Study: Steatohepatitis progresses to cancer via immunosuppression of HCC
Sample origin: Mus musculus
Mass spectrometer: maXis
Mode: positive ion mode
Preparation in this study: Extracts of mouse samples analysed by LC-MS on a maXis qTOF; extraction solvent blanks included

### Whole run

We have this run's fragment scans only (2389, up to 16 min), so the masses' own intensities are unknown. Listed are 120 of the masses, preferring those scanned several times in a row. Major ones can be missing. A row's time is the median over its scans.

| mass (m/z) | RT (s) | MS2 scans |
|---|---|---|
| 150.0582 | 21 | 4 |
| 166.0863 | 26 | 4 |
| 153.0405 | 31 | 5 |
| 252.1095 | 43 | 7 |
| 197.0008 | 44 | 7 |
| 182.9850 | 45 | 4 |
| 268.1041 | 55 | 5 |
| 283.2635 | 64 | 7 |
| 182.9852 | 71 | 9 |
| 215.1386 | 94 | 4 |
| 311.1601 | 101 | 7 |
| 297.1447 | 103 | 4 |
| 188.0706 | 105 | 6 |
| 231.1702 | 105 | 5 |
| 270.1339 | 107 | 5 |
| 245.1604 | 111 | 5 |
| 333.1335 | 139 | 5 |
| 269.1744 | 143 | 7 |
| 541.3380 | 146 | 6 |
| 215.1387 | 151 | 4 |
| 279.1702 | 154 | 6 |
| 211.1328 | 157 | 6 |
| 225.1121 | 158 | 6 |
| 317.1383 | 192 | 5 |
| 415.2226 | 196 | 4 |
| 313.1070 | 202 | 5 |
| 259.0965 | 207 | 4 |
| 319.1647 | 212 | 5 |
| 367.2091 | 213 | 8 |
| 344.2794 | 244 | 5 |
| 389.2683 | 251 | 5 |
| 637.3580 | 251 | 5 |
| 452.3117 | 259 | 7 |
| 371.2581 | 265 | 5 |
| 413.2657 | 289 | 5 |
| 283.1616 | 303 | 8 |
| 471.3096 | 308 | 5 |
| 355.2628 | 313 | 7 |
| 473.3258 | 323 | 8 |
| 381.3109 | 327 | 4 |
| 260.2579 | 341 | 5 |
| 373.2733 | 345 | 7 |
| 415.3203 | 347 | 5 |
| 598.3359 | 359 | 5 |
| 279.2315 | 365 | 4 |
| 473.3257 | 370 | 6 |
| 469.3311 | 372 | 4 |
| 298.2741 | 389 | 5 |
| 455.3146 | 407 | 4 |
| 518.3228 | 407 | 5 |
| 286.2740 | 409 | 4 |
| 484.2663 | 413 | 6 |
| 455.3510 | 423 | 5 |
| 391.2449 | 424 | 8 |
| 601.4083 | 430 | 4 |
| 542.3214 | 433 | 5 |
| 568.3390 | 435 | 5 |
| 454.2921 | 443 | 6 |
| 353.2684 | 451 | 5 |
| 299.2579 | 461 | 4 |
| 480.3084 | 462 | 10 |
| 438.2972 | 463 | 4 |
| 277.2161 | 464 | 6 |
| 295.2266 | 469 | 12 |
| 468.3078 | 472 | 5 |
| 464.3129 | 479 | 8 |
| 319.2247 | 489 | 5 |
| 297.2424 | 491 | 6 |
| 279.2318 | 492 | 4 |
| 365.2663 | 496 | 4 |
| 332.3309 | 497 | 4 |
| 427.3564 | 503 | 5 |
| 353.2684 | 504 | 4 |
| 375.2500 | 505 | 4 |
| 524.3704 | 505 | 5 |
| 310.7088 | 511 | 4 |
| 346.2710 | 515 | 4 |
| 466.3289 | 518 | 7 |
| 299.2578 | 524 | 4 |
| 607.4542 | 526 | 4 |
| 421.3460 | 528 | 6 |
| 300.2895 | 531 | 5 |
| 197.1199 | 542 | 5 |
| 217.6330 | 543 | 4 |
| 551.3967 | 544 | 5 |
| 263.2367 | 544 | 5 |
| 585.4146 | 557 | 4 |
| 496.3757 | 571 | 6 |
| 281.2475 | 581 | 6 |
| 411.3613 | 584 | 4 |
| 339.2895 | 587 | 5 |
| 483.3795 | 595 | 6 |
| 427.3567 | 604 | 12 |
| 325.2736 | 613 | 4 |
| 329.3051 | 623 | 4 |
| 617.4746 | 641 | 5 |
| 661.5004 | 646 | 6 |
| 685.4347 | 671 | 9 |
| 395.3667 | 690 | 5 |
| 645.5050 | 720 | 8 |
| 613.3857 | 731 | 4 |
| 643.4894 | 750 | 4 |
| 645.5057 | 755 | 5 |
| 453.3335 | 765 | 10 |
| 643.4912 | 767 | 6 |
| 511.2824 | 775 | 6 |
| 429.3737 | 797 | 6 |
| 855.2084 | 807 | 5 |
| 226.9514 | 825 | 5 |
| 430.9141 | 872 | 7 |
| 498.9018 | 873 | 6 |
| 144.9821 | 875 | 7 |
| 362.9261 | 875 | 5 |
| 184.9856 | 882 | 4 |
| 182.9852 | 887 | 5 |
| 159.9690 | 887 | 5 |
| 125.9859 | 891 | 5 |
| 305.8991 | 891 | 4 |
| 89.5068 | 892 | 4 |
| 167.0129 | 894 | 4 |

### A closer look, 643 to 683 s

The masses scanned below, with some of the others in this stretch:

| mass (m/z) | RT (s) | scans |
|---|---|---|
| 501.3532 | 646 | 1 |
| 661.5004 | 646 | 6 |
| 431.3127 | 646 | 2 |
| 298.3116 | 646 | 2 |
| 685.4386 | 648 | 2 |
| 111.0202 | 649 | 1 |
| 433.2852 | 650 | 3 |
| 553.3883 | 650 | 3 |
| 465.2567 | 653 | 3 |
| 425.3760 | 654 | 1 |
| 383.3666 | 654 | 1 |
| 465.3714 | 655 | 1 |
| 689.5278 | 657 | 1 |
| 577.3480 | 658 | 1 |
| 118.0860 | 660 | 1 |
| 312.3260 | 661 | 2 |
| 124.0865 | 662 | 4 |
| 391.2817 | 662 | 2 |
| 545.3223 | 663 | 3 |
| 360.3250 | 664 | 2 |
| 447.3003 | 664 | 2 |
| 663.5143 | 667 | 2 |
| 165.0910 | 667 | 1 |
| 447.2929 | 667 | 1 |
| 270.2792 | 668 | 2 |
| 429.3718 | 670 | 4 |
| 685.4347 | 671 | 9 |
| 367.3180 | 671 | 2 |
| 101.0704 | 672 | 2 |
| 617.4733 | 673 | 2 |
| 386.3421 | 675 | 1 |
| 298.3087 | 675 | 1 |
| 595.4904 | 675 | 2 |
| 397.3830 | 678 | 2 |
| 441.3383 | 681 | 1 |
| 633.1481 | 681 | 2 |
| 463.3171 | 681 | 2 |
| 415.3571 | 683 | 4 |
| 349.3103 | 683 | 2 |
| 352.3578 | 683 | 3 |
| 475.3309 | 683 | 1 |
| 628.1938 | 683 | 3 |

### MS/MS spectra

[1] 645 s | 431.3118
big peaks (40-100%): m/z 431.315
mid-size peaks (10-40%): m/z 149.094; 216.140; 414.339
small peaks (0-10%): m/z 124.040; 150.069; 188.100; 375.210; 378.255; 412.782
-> Ion formula probably C25H44NaO4+. This ion alone may not settle the call.

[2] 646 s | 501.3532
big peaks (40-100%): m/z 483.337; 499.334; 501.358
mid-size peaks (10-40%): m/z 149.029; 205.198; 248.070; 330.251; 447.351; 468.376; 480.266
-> Ion formula probably C31H49O5+. This scan alone may not settle the call. Much of the strong signal is not assigned to this ion.

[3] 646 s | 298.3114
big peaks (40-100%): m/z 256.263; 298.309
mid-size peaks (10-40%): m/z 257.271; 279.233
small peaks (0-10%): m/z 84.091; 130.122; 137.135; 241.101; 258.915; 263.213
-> Ion C19H40NO+, likely [M+H]+ of C19H39NO; structure open. Estimated probability 0.92. Class: Fatty Acyls. This scan alone may not settle the call.
Peak assignments: 298.309 = C19H40NO+ precursor; 256.263 = C16H34NO+ (C3H6 lost); 130.122 = C7H16NO+ (C12H24 lost)

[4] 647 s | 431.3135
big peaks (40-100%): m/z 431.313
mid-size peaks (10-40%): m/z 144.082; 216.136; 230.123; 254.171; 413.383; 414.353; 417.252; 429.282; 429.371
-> Ion formula probably C25H44NaO4+. This ion alone may not settle the call. Much of the strong signal is not assigned to this ion.

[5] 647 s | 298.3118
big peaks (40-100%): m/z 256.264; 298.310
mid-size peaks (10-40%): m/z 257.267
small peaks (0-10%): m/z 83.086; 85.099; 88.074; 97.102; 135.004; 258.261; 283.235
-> Ion C19H40NO+, likely [M+H]+ of C19H39NO; structure open. Estimated probability 0.92. Class: Fatty Acyls. This scan alone may not settle the call.
Peak assignments: 298.310 = C19H40NO+ precursor; 256.264 = C16H34NO+ (C3H6 lost); 97.102 = C7H13+; 88.074 = C4H10NO+; 83.086 = C6H11+

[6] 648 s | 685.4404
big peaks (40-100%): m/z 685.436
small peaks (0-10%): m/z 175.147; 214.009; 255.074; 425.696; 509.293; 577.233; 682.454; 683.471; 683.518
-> Ion formula probably C42H63NaO4P+. This ion alone may not settle the call.

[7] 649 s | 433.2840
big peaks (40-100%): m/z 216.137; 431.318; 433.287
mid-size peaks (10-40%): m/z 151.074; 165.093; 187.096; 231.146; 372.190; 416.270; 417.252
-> Composition C28H37N2O2+; not identified further. This scan alone may not settle the call.

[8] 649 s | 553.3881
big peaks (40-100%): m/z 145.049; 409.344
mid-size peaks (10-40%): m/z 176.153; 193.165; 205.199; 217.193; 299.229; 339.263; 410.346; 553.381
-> Ion formula probably C35H53O5+. This scan alone may not settle the call. Estimated probability 0.82.
Peak assignments: 409.344 = C29H45O+ (C6H8O4 lost); 217.193 = C16H25+; 145.049 = C6H9O4+

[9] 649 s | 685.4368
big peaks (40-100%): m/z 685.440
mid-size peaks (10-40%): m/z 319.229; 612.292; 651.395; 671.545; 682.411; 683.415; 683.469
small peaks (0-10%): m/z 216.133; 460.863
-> Ion formula probably C42H63NaO4P+. This ion alone may not settle the call.

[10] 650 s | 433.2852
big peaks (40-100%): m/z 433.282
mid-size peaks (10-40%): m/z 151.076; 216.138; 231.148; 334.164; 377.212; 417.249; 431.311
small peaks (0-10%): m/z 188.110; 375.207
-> Composition C28H37N2O2+; not identified further. This scan alone may not settle the call. Estimated probability 0.95.
Peak assignments: 433.282 = C28H37N2O2+ precursor; 417.249 = C27H33N2O2+ (CH4 lost); 375.207 = C24H27N2O2+ (C4H10 lost); 231.148 = C14H19N2O+; 216.138 = C14H18NO+; 151.076 = C9H11O2+

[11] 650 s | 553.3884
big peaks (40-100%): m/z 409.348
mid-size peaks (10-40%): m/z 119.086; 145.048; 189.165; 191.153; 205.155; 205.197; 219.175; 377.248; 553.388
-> Ion formula probably C35H53O5+. Estimated probability 0.57.
Peak assignments: 553.388 = C35H53O5+ precursor; 409.348 = C29H45O+ (C6H8O4 lost); 377.248 = C26H33O2+ (C9H20O3 lost); 219.175 = C15H23O+; 205.197 = C15H25+; 189.165 = C14H21+; 145.048 = C6H9O4+; 119.086 = C9H11+
Candidates for C35H52O5 [M+H]+, with the chance of each: Lantadene B, CC(C)=CC(=O)OC1CC(C)(C)CC2C3=CCC4C5(C)CCC(=O)C(C)(C)C5CCC4(C)C3(C)CCC12C(=O)O 10%; C=CCOC(=O)C1(C)CCC2(C)CCC3(C)C(=CC(=O)C4C5(C)CCC(OC(C)=O)C(C)(C)C5CCC43C)C2C1 7%; something else 83%

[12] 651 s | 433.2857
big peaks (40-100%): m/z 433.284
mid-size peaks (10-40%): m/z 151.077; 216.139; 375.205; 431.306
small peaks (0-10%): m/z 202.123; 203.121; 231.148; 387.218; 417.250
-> Likely CCOc1ccc2c(c1)C(C)=CC(C)(C)N2c1cc(OCC)cc2c1NC(C)(C)C=C2C (C28H36N2O2, [M+H]+). Estimated probability 0.75. Class: Quinolines and derivatives. This scan alone may not settle the call.
Peak assignments: 433.284 = C28H37N2O2+ precursor; 417.250 = C27H33N2O2+ (CH4 lost); 375.205 = C24H27N2O2+ (C4H10 lost); 231.148 = C14H19N2O+; 216.139 = C14H18NO+; 202.123 = C13H16NO+; 151.077 = C9H11O2+
Candidates for C28H36N2O2 [M+H]+, with the chance of each: CCOc1ccc2c(c1)C(C)=CC(C)(C)N2c1cc(OCC)cc2c1NC(C)(C)C=C2C 75%; something else 25%

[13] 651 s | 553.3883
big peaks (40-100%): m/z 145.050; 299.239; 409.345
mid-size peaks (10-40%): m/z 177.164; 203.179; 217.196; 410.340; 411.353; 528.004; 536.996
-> Ion formula probably C35H53O5+. This scan alone may not settle the call. Estimated probability 0.86.
Peak assignments: 409.345 = C29H45O+ (C6H8O4 lost); 299.239 = C21H31O+; 217.196 = C16H25+; 203.179 = C15H23+; 177.164 = C13H21+; 145.050 = C6H9O4+

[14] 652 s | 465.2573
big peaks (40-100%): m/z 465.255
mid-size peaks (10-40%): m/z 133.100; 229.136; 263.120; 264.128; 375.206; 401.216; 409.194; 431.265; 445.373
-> Losses from the precursor: C4H8 to 409.194.

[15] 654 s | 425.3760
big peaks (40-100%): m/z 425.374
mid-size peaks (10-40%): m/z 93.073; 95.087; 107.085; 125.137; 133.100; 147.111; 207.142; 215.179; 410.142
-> Ion formula probably C30H49O+.

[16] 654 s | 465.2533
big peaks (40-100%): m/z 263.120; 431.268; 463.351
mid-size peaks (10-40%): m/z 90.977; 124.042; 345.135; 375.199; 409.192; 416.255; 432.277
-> Losses from the precursor: H2S to 431.268, C4H8 to 409.192.

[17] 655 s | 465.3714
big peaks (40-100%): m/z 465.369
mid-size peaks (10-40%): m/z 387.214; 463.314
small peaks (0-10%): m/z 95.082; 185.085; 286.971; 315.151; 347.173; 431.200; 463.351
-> Ion formula probably C30H50NaO2+. This ion alone may not settle the call.

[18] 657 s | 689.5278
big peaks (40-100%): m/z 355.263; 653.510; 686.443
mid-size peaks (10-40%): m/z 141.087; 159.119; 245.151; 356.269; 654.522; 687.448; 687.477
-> Ion formula probably C42H73O7+. This scan alone may not settle the call. Estimated probability 0.72.
Peak assignments: 653.510 = C42H69O5+ (2 H2O lost); 355.263 = C24H35O2+; 245.151 = C16H21O2+

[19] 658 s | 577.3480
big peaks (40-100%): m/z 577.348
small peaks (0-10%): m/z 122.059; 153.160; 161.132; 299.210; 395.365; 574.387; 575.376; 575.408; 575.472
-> Ion formula probably C34H50NaO6+. This ion alone may not settle the call.

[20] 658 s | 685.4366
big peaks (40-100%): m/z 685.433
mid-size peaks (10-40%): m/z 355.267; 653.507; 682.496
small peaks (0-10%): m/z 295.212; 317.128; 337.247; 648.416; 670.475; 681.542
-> Ion formula probably C42H63NaO4P+. This ion alone may not settle the call.

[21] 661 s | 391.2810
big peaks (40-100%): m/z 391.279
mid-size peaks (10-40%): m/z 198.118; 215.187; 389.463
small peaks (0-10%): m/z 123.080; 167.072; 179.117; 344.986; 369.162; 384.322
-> Ion formula probably C22H40NaO4+. This ion alone may not settle the call.

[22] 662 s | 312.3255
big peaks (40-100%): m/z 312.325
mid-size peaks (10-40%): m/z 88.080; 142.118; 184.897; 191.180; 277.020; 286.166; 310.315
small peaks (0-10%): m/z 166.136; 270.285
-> Ion formula probably C20H42NO+. This scan alone may not settle the call.

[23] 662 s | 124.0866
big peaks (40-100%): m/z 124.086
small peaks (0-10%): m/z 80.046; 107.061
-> Composition C6H10N3+; not identified further. This scan alone may not settle the call.

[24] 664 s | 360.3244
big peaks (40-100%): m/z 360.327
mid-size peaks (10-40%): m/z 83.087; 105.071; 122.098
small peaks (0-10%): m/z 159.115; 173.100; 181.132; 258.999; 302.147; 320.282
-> Tentatively C16 0 N-Acyl 2-phenylethylamine, CCCCCCCCCCCCCCCC(=O)NCCc1ccccc1 or a related isomer (C24H41NO, [M+H]+). Estimated probability 0.53.
Peak assignments: 360.327 = C24H42NO+ precursor; 159.115 = C12H15+; 122.098 = C8H12N+; 105.071 = C8H9+; 83.087 = C6H11+
Candidates for C24H41NO [M+H]+, with the chance of each: C16 0 N-Acyl 2-phenylethylamine, CCCCCCCCCCCCCCCC(=O)NCCc1ccccc1 18%; something else 82%

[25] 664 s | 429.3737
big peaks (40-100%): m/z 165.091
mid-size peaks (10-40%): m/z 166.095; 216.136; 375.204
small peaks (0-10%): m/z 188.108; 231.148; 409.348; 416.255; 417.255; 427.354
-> Ion formula probably C29H49O2+. Estimated probability 0.81.
Peak assignments: 165.091 = C10H13O2+

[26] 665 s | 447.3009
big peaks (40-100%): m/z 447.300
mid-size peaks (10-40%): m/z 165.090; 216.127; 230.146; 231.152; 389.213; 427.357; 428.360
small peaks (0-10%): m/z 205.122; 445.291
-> Unknown.

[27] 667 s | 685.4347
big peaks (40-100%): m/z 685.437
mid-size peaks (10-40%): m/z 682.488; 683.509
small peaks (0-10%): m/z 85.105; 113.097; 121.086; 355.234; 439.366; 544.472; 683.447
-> Composition C42H63NaO4P+; not identified further. This ion alone may not settle the call.

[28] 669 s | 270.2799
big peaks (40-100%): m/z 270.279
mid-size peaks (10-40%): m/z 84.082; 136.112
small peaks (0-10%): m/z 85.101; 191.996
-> Ion C17H36NO+, likely [M+H]+ of C17H35NO; structure open. Estimated probability 0.74.
Peak assignments: 270.279 = C17H36NO+ precursor; 85.101 = C6H13+ (C11H23NO lost); 84.082 = C5H10N+ (C12H26O lost)

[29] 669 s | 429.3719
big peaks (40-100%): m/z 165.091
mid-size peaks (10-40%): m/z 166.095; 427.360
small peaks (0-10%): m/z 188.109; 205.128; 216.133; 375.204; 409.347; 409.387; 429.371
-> Ion formula probably C29H49O2+. Estimated probability 0.84.
Peak assignments: 429.371 = C29H49O2+ precursor; 165.091 = C10H13O2+

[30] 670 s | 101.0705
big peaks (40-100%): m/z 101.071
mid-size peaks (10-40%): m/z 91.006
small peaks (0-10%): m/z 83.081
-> Composition C4H9N2O+; not identified further.

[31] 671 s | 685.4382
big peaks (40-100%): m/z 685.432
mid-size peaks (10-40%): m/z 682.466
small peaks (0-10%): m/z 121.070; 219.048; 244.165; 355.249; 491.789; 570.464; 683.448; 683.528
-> Ion formula probably C42H63NaO4P+. This ion alone may not settle the call.

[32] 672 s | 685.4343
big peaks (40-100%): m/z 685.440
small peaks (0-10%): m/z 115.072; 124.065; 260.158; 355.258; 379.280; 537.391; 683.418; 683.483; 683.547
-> Composition C42H63NaO4P+; not identified further. This ion alone may not settle the call.

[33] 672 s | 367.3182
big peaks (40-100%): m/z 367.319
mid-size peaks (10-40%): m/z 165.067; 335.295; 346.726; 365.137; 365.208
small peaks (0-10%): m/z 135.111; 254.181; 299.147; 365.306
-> Ion formula probably C21H44NaO3+. This scan alone may not settle the call.

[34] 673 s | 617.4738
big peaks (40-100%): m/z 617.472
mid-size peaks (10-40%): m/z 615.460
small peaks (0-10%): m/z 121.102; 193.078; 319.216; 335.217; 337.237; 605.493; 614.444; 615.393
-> Ion formula probably C36H66NaO6+. This scan alone may not settle the call.

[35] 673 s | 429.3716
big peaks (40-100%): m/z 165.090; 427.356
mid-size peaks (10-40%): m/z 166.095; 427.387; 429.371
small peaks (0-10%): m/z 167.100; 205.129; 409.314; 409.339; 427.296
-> Ion formula probably C29H49O2+. Estimated probability 0.77.
Peak assignments: 429.371 = C29H49O2+ precursor; 165.090 = C10H13O2+

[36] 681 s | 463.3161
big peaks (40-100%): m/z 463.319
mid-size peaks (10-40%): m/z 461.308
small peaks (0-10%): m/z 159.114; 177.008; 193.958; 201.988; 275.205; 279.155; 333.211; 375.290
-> Ion formula probably C29H44NaO3+. This ion alone may not settle the call.

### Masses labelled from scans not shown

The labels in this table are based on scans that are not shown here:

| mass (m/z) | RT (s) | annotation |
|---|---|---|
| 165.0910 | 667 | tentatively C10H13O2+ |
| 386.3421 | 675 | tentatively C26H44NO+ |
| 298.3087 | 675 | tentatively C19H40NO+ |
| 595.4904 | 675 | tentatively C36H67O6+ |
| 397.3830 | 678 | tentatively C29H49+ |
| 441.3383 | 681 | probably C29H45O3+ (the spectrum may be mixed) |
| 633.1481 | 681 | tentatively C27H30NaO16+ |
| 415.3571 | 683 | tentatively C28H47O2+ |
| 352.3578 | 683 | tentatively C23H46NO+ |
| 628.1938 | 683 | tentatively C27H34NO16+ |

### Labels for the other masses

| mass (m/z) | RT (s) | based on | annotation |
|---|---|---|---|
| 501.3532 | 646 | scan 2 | tentatively C31H49O5+ (the spectrum may be mixed) |
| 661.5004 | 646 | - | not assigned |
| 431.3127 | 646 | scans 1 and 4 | tentatively C25H44NaO4+ |
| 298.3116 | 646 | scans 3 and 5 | probably C19H39NO [M+H]+ |
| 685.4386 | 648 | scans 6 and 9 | tentatively C42H63NaO4P+ |
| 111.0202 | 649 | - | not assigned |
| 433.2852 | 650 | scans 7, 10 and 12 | likely CCOc1ccc2c(c1)C(C)=CC(C)(C)N2c1cc(OCC)cc2c1NC(C)(C)C=C2C, C28H36N2O2 [M+H]+, usually a lab contaminant |
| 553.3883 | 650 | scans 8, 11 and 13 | tentatively C35H53O5+ |
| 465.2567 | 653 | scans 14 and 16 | not assigned |
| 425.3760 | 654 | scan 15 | tentatively C30H49O+ |
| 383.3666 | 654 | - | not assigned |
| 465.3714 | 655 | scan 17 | tentatively C30H50NaO2+ |
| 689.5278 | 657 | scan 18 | tentatively C42H73O7+ |
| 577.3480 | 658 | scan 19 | tentatively C34H50NaO6+ |
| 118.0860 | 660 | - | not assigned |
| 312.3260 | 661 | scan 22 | tentatively C20H42NO+ |
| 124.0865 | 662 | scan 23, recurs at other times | probably C6H10N3+ (perhaps background, or a peak's tail) |
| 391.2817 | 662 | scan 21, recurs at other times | tentatively C22H40NaO4+ (perhaps background, or a peak's tail) |
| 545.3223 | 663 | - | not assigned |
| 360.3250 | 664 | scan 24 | tentatively C16 0 N-Acyl 2-phenylethylamine or an isomer, C24H41NO [M+H]+ |
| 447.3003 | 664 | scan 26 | not assigned |
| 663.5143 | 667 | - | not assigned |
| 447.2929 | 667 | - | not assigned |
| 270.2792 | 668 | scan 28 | probably C17H35NO [M+H]+ |
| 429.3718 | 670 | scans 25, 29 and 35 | tentatively C29H49O2+ |
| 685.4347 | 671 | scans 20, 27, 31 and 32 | tentatively C42H63NaO4P+ |
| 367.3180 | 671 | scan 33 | tentatively C21H44NaO3+ |
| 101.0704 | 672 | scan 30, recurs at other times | probably C4H9N2O+ (perhaps background, or a peak's tail) |
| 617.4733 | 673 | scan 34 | tentatively C36H66NaO6+ |
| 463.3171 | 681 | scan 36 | tentatively C29H44NaO3+ |
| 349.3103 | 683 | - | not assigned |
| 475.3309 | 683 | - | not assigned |